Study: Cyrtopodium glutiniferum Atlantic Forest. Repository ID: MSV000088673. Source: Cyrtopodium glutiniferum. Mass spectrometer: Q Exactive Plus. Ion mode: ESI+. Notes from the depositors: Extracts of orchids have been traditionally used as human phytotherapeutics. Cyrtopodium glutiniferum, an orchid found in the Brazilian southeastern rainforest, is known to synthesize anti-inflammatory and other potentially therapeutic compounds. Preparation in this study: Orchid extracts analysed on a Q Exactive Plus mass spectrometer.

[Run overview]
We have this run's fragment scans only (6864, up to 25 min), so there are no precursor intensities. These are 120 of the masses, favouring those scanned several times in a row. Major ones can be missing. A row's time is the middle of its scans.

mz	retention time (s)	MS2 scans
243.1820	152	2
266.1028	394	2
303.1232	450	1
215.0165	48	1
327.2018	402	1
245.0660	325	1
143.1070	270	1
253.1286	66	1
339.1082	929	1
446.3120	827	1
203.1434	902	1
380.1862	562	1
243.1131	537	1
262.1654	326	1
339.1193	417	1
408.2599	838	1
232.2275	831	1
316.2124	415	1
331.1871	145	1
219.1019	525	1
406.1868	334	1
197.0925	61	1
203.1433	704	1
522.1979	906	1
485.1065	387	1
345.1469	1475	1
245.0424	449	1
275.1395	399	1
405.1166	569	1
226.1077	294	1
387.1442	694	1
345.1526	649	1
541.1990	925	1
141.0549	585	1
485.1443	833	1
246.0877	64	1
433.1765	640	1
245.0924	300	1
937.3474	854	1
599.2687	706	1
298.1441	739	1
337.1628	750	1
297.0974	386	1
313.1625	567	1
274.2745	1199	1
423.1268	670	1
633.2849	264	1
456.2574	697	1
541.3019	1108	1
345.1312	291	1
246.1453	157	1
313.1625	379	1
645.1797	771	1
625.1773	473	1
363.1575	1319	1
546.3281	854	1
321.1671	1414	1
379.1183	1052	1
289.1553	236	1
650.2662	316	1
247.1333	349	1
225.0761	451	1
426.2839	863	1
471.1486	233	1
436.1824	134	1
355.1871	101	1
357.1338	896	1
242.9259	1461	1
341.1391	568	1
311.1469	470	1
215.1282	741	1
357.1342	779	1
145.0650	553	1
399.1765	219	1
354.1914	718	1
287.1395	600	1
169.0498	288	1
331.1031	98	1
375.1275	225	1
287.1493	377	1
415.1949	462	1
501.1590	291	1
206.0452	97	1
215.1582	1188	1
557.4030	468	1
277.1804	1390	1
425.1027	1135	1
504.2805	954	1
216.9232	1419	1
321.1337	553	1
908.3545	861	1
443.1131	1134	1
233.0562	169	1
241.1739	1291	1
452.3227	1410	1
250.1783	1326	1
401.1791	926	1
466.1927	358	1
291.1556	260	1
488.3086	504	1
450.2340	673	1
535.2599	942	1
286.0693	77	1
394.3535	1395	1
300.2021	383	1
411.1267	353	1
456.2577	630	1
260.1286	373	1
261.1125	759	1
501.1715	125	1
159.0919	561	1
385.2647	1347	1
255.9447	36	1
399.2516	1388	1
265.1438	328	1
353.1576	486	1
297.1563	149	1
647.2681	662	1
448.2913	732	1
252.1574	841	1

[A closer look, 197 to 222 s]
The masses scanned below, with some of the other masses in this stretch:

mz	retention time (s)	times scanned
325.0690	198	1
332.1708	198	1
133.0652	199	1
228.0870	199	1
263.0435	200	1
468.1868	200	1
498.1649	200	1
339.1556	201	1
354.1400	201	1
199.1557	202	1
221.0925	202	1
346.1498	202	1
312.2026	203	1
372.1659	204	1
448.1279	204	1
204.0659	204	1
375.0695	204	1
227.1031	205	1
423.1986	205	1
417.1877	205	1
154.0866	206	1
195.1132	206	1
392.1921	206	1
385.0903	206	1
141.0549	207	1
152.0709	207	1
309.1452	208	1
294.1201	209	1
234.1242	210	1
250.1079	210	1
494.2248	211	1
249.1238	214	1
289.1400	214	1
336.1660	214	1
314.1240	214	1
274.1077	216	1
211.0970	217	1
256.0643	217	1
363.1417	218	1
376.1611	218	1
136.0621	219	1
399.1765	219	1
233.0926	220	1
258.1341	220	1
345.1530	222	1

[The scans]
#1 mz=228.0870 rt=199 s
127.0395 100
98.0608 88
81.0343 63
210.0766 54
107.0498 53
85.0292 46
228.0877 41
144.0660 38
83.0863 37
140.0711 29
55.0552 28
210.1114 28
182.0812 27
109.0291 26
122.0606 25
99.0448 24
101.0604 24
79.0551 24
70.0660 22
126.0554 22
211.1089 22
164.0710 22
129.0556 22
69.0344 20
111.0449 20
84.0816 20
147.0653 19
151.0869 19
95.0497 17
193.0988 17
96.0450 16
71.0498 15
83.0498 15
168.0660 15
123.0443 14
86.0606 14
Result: Composition C10H14NO5+; not identified further. (p = 0.99).
Assigned peaks:
55.0552: C4H7+
69.0344: C4H5O+
70.0660: C4H8N+
71.0498: C4H7O+
79.0551: C6H7+
81.0343: C5H5O+
83.0498: C5H7O+
83.0863: C6H11+
84.0816: C5H10N+
85.0292: C4H5O2+
86.0606: C4H8NO+
95.0497: C6H7O+
96.0450: C5H6NO+
98.0608: C5H8NO+
99.0448: C5H7O2+
101.0604: C5H9O2+
107.0498: C7H7O+
109.0291: C6H5O2+
111.0449: C6H7O2+
122.0606: C7H8NO+
123.0443: C7H7O2+
126.0554: C6H8NO2+
127.0395: C6H7O3+
129.0556: C6H9O3+
140.0711: C7H10NO2+
144.0660: C6H10NO3+
147.0653: C6H11O4+
164.0710: C9H10NO2+
168.0660: C8H10NO3+
182.0812: C9H12NO3+
210.0766: C10H12NO4+
228.0877: C10H14NO5+ precursor

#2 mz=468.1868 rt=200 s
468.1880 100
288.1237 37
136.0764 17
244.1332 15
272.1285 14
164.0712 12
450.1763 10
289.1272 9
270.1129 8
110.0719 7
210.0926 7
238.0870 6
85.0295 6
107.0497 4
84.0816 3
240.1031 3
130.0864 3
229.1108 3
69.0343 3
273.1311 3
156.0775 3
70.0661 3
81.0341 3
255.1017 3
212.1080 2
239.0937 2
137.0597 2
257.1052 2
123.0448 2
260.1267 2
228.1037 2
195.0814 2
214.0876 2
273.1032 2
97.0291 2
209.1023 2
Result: Ion C22H30NO10+, likely [M+H]+ of C22H29NO10; structure open. (p = 0.91).
Assigned peaks:
69.0343: C4H5O+
70.0661: C4H8N+
81.0341: C5H5O+
84.0816: C5H10N+
85.0295: C4H5O2+
97.0291: C5H5O2+
107.0497: C7H7O+
123.0448: C7H7O2+
130.0864: C6H12NO2+
136.0764: C8H10NO+
137.0597: C8H9O2+
164.0712: C9H10NO2+
195.0814: C14H11O+
209.1023: C8H17O6+
210.0926: C14H12NO+
212.1080: C14H14NO+
214.0876: C13H12NO2+
228.1037: C14H14NO2+
238.0870: C15H12NO2+
240.1031: C15H14NO2+
270.1129: C16H16NO3+
288.1237: C16H18NO4+
468.1880: C22H30NO10+ precursor

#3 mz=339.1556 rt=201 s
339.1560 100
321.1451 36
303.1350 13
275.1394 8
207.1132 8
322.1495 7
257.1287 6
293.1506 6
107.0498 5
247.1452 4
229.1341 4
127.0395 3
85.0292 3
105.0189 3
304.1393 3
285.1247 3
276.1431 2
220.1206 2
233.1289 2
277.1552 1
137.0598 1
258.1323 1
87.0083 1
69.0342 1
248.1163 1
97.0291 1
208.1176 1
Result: Ion C16H23N2O6+, likely [M+H]+ of C16H22N2O6; structure open.

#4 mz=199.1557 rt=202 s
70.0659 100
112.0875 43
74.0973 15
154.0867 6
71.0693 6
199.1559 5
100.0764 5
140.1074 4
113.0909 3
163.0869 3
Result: Composition C9H19N4O+; not identified further. (p = 1.00).
Assigned peaks:
70.0659: C4H8N+
74.0973: C4H12N+
100.0764: C5H10NO+
112.0875: C5H10N3+
199.1559: C9H19N4O+ precursor

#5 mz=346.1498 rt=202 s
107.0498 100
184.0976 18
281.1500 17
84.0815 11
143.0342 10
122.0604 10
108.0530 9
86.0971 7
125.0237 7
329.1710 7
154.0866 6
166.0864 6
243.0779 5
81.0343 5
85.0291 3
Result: Ion C15H24NO8+, likely [M+NH4]+ of C15H20O8; structure open. A better scan would help confirm this. (p = 0.88).
Assigned peaks:
81.0343: C5H5O+
107.0498: C7H7O+
125.0237: C6H5O3+
143.0342: C6H7O4+
154.0866: C8H12NO2+
166.0864: C9H12NO2+
184.0976: C9H14NO3+

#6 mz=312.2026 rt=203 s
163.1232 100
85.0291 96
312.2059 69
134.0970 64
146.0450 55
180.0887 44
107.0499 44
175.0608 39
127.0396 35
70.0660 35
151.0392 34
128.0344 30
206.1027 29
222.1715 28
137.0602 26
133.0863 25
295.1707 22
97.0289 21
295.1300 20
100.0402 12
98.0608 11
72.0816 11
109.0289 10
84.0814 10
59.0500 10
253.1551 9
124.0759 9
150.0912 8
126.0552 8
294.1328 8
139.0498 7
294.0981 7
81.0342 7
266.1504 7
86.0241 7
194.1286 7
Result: Fragments with one fitting formula: 133.0863 C6H13O3+, 109.0289 C6H5O2+, 107.0499 C7H7O+, 100.0402 C4H6NO2+, 98.0608 C5H8NO+, 97.0289 C5H5O2+, 86.0241 C3H4NO2+, 85.0291 C4H5O2+, 84.0814 C5H10N+, 81.0342 C5H5O+, 72.0816 C4H10N+. Often a marker: 133.0863 (polyethylene glycol unit); isomers are possible. Formula: undetermined. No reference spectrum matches.

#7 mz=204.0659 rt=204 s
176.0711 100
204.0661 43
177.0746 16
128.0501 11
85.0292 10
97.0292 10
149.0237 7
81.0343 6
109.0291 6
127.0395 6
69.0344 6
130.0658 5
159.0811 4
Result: Composition C11H10NO3+; not identified further. (p = 1.00).
Assigned peaks:
69.0344: C4H5O+
81.0343: C5H5O+
85.0292: C4H5O2+
97.0292: C5H5O2+
109.0291: C6H5O2+
127.0395: C6H7O3+
128.0501: C9H6N+
130.0658: C9H8N+
149.0237: C8H5O3+
176.0711: C10H10NO2+
204.0661: C11H10NO3+ precursor

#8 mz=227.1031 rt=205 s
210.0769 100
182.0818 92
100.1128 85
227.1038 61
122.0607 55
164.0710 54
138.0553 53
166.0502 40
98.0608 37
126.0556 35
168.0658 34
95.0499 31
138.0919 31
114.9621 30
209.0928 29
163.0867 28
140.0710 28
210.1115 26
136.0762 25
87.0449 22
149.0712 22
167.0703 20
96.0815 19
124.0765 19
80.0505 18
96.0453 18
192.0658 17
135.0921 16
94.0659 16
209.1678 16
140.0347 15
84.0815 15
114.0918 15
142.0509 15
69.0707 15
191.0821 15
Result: Ion C10H15N2O4+, likely [M+H]+ of C10H14N2O4; structure open. (p = 0.77).
Candidates for C10H14N2O4 [M+H]+, with the chance of each:
Porphobilinogen, NCc1[nH]cc(CCC(=O)O)c1CC(=O)O 0.14
none of these 0.86
Assigned peaks:
69.0707: C5H9+
80.0505: C5H6N+
84.0815: C5H10N+
87.0449: C4H7O2+
94.0659: C6H8N+
95.0499: C6H7O+
96.0453: C5H6NO+
96.0815: C6H10N+
98.0608: C5H8NO+
114.0918: C6H12NO+
122.0607: C7H8NO+
124.0765: C7H10NO+
126.0556: C6H8NO2+
135.0921: C8H11N2+
136.0762: C8H10NO+
138.0553: C7H8NO2+
138.0919: C8H12NO+
140.0347: C6H6NO3+
140.0710: C7H10NO2+
142.0509: C6H8NO3+
149.0712: C8H9N2O+
163.0867: C9H11N2O+
164.0710: C9H10NO2+
166.0502: C8H8NO3+
167.0703: C9H11O3+
168.0658: C8H10NO3+
182.0818: C9H12NO3+
191.0821: C10H11N2O2+
192.0658: C10H10NO3+
209.0928: C10H13N2O3+
210.0769: C10H12NO4+
227.1038: C10H15N2O4+ precursor

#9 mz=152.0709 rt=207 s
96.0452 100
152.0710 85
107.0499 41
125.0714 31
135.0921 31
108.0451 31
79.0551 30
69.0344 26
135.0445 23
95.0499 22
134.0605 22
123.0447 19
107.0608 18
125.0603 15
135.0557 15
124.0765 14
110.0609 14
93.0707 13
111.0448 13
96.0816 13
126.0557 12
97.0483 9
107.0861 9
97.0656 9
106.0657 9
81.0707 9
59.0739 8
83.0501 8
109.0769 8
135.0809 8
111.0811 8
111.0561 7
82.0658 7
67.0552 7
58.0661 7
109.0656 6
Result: Composition C8H10NO2+; not identified further. (p = 0.99).
Assigned peaks:
67.0552: C5H7+
69.0344: C4H5O+
79.0551: C6H7+
81.0707: C6H9+
82.0658: C5H8N+
83.0501: C5H7O+
93.0707: C7H9+
95.0499: C6H7O+
96.0452: C5H6NO+
96.0816: C6H10N+
97.0656: C6H9O+
106.0657: C7H8N+
107.0499: C7H7O+
108.0451: C6H6NO+
110.0609: C6H8NO+
111.0448: C6H7O2+
123.0447: C7H7O2+
124.0765: C7H10NO+
125.0603: C7H9O2+
126.0557: C6H8NO2+
134.0605: C8H8NO+
135.0445: C8H7O2+
152.0710: C8H10NO2+ precursor

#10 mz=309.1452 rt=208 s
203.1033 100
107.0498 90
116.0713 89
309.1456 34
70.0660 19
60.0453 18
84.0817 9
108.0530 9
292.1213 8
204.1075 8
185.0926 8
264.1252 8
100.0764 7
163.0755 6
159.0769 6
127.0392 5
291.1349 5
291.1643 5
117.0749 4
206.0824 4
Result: Ion C15H21N2O5+, likely [M+H]+ of C15H20N2O5; structure open. (p = 0.99).
Candidates for C15H20N2O5 [M+H]+, with the chance of each:
O=C(O)C1CCCN1C(=O)C(CO)NCc1ccccc1O (in silico) 0.11
none of these 0.89
Assigned peaks:
60.0453: C2H6NO+
70.0660: C4H8N+
84.0817: C5H10N+
100.0764: C5H10NO+
107.0498: C7H7O+
116.0713: C5H10NO2+
127.0392: C6H7O3+
159.0769: C6H11N2O3+
163.0755: C10H11O2+
185.0926: C8H13N2O3+
203.1033: C8H15N2O4+
264.1252: C14H18NO4+
291.1349: C15H19N2O4+
309.1456: C15H21N2O5+ precursor

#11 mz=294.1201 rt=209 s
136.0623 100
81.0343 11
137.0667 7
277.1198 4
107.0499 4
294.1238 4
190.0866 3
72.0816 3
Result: Formula only (level 4): C12H15N5O4, [M+H]+.
Assigned peaks:
81.0343: C5H5O+
107.0499: C7H7O+
136.0623: C5H6N5+
294.1238: C12H16N5O4+ precursor

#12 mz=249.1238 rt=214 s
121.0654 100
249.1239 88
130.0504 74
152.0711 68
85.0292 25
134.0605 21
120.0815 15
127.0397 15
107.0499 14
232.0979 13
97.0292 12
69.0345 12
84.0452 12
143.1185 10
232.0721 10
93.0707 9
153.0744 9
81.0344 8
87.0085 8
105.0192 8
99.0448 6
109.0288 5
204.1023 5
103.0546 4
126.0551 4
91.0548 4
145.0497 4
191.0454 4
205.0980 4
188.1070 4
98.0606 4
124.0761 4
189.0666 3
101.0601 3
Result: Best ion formula, uncertain: C13H17N2O3+. (p = 0.79).
Assigned peaks:
69.0345: C4H5O+
81.0344: C5H5O+
84.0452: C4H6NO+
85.0292: C4H5O2+
87.0085: C3H3O3+
91.0548: C7H7+
93.0707: C7H9+
97.0292: C5H5O2+
99.0448: C5H7O2+
103.0546: C8H7+
107.0499: C7H7O+
109.0288: C6H5O2+
120.0815: C8H10N+
121.0654: C8H9O+
126.0551: C6H8NO2+
127.0397: C6H7O3+
130.0504: C5H8NO3+
134.0605: C8H8NO+
152.0711: C8H10NO2+
191.0454: C9H7N2O3+
204.1023: C12H14NO2+
205.0980: C11H13N2O2+
232.0979: C13H14NO3+
249.1239: C13H17N2O3+ precursor

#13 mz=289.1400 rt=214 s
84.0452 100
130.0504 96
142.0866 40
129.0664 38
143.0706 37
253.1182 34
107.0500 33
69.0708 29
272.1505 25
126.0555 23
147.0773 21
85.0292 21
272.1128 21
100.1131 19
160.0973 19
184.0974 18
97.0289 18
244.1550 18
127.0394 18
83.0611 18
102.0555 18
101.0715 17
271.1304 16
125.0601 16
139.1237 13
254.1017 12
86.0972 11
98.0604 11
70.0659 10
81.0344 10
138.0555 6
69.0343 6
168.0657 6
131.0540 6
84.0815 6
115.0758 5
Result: Ion C12H21N2O6+, likely [M+H]+ of C12H20N2O6; structure open. (p = 0.99). Likely class: Carboxylic acids and derivatives.
Candidates for C12H20N2O6 [M+H]+, with the chance of each:
7-[(4-amino-1-carboxy-4-oxobutyl)amino]-7-oxoheptanoic acid, NC(=O)CCC(NC(=O)CCCCCC(=O)O)C(=O)O (in silico) 0.12
none of these 0.88
Assigned peaks:
69.0343: C4H5O+
69.0708: C5H9+
70.0659: C4H8N+
81.0344: C5H5O+
83.0611: C4H7N2+
84.0452: C4H6NO+
84.0815: C5H10N+
85.0292: C4H5O2+
86.0972: C5H12N+
97.0289: C5H5O2+
98.0604: C5H8NO+
100.1131: C6H14N+
101.0715: C4H9N2O+
102.0555: C4H8NO2+
107.0500: C7H7O+
115.0758: C6H11O2+
125.0601: C7H9O2+
126.0555: C6H8NO2+
127.0394: C6H7O3+
129.0664: C5H9N2O2+
130.0504: C5H8NO3+
138.0555: C7H8NO2+
139.1237: C8H15N2+
142.0866: C7H12NO2+
143.0706: C7H11O3+
147.0773: C5H11N2O3+
160.0973: C7H14NO3+
168.0657: C8H10NO3+
184.0974: C9H14NO3+
271.1304: C12H19N2O5+

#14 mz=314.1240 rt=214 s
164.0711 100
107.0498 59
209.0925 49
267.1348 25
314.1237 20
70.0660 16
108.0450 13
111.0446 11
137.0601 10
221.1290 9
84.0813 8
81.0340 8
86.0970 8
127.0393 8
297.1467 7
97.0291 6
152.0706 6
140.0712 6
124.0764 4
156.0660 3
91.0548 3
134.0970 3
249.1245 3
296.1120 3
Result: Ion C14H20NO7+, likely [M+H]+ of C14H19NO7; structure open. (p = 0.78).
Assigned peaks:
70.0660: C4H8N+
81.0340: C5H5O+
84.0813: C5H10N+
86.0970: C5H12N+
97.0291: C5H5O2+
107.0498: C7H7O+
108.0450: C6H6NO+
111.0446: C6H7O2+
127.0393: C6H7O3+
137.0601: C8H9O2+
140.0712: C7H10NO2+
152.0706: C8H10NO2+
164.0711: C9H10NO2+
314.1237: C14H20NO7+ precursor

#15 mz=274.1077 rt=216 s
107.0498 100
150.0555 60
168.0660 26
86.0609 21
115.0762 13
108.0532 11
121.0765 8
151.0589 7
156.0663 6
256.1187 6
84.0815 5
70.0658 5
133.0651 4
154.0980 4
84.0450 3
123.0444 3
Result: Ion C15H16NO4+, likely [M+H]+ of C15H15NO4; structure open. (p = 0.97).
Assigned peaks:
70.0658: C4H8N+
84.0815: C5H10N+
86.0609: C4H8NO+
107.0498: C7H7O+
115.0762: C6H11O2+
133.0651: C9H9O+
150.0555: C8H8NO2+
156.0663: C7H10NO3+
168.0660: C8H10NO3+

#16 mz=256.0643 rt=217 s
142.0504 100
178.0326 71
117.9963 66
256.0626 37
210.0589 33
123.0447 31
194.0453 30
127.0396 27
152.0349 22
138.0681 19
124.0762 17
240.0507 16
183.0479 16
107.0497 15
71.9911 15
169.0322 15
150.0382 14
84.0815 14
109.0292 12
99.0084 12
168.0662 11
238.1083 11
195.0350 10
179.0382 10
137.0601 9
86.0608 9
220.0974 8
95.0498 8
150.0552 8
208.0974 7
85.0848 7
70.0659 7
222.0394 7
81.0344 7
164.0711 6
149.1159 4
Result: Best ion formula, uncertain: C11H14NO4S+. (p = 0.81).
Assigned peaks:
70.0659: C4H8N+
71.9911: C2H2NS+
81.0344: C5H5O+
84.0815: C5H10N+
86.0608: C4H8NO+
95.0498: C6H7O+
99.0084: C4H3O3+
107.0497: C7H7O+
109.0292: C6H5O2+
117.9963: C3H4NO2S+
123.0447: C7H7O2+
124.0762: C7H10NO+
127.0396: C6H7O3+
137.0601: C8H9O2+
138.0681: C8H10O2+•
142.0504: C6H8NO3+
150.0382: C8H8NS+
150.0552: C8H8NO2+
152.0349: C7H6NO3+
164.0711: C9H10NO2+
168.0662: C8H10NO3+
169.0322: C8H9O2S+
178.0326: C9H8NOS+
183.0479: C9H11O2S+
194.0453: C9H8NO4+
208.0974: C11H14NO3+
210.0589: C10H12NO2S+
256.0626: C11H14NO4S+ precursor

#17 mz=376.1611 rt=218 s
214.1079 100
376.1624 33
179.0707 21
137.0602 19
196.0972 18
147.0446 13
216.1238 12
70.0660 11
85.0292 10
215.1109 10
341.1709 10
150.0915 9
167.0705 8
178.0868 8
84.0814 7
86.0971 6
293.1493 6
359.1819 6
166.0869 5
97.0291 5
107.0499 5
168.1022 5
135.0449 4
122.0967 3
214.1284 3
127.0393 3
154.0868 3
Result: Best ion formula, uncertain: C16H26NO9+. (p = 0.79).
Assigned peaks:
70.0660: C4H8N+
84.0814: C5H10N+
85.0292: C4H5O2+
86.0971: C5H12N+
97.0291: C5H5O2+
107.0499: C7H7O+
135.0449: C8H7O2+
137.0602: C8H9O2+
147.0446: C9H7O2+
150.0915: C9H12NO+
166.0869: C9H12NO2+
167.0705: C9H11O3+
168.1022: C9H14NO2+
178.0868: C10H12NO2+
179.0707: C10H11O3+
196.0972: C10H14NO3+
214.1079: C10H16NO4+
216.1238: C10H18NO4+
376.1624: C16H26NO9+ precursor

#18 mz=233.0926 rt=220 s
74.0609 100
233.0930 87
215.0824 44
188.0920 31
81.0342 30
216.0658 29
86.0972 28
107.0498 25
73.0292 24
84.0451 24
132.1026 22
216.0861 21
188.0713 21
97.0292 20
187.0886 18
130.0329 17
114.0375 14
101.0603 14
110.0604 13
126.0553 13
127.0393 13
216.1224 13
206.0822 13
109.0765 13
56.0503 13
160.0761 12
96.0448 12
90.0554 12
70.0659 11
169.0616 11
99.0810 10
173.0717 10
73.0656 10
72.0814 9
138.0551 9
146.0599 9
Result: Composition C12H13N2O3+; not identified further. (p = 0.98).
Assigned peaks:
56.0503: C3H6N+
70.0659: C4H8N+
73.0292: C3H5O2+
73.0656: C4H9O+
74.0609: C3H8NO+
81.0342: C5H5O+
84.0451: C4H6NO+
90.0554: C3H8NO2+
96.0448: C5H6NO+
97.0292: C5H5O2+
101.0603: C5H9O2+
107.0498: C7H7O+
109.0765: C6H9N2+
110.0604: C6H8NO+
126.0553: C6H8NO2+
127.0393: C6H7O3+
138.0551: C7H8NO2+
146.0599: C9H8NO+
160.0761: C10H10NO+
169.0616: C7H9N2O3+
173.0717: C10H9N2O+
188.0713: C11H10NO2+
206.0822: C11H12NO3+
215.0824: C12H11N2O2+
216.0658: C12H10NO3+
233.0930: C12H13N2O3+ precursor

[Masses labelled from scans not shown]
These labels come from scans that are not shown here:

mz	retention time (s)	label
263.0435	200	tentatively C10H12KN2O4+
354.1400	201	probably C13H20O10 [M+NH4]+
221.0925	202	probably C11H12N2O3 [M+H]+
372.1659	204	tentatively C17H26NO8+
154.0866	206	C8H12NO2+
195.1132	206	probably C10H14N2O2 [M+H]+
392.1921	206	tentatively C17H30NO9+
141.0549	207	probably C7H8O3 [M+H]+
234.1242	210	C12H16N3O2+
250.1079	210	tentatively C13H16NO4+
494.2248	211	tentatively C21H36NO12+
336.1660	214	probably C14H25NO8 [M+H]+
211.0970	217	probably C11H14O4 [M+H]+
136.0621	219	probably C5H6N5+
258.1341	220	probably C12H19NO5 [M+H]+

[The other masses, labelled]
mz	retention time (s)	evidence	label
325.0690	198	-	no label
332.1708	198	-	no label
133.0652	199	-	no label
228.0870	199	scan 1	C10H14NO5+
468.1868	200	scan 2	probably C22H29NO10 [M+H]+
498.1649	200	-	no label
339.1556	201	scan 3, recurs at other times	probably C16H22N2O6 [M+H]+ (perhaps background, or a peak's tail)
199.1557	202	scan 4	C9H19N4O+
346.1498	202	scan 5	probably C15H20O8 [M+NH4]+
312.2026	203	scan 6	no label
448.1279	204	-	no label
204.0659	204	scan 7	C11H10NO3+
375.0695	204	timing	probably [M+K]+ of the molecule that gives 354.1400 (C13H20O10)
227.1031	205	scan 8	probably C10H14N2O4 [M+H]+
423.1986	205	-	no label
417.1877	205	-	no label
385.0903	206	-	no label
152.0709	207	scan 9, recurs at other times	C8H10NO2+ (perhaps background, or a peak's tail)
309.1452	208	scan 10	probably C15H20N2O5 [M+H]+
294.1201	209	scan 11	probably C12H15N5O4 [M+H]+
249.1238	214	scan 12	tentatively C13H17N2O3+
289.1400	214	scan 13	probably C12H20N2O6 [M+H]+
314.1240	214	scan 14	probably C14H19NO7 [M+H]+
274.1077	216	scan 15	probably C15H15NO4 [M+H]+
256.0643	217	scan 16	tentatively C11H14NO4S+
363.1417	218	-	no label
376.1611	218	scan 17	tentatively C16H26NO9+
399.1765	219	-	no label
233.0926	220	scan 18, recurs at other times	C12H13N2O3+ (perhaps background, or a peak's tail)
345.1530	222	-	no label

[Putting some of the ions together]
- At 201 s, 2 masses probably come from one molecule, C13H20O10: 354.1400 [M+NH4]+ and 375.0695 [M+K]+.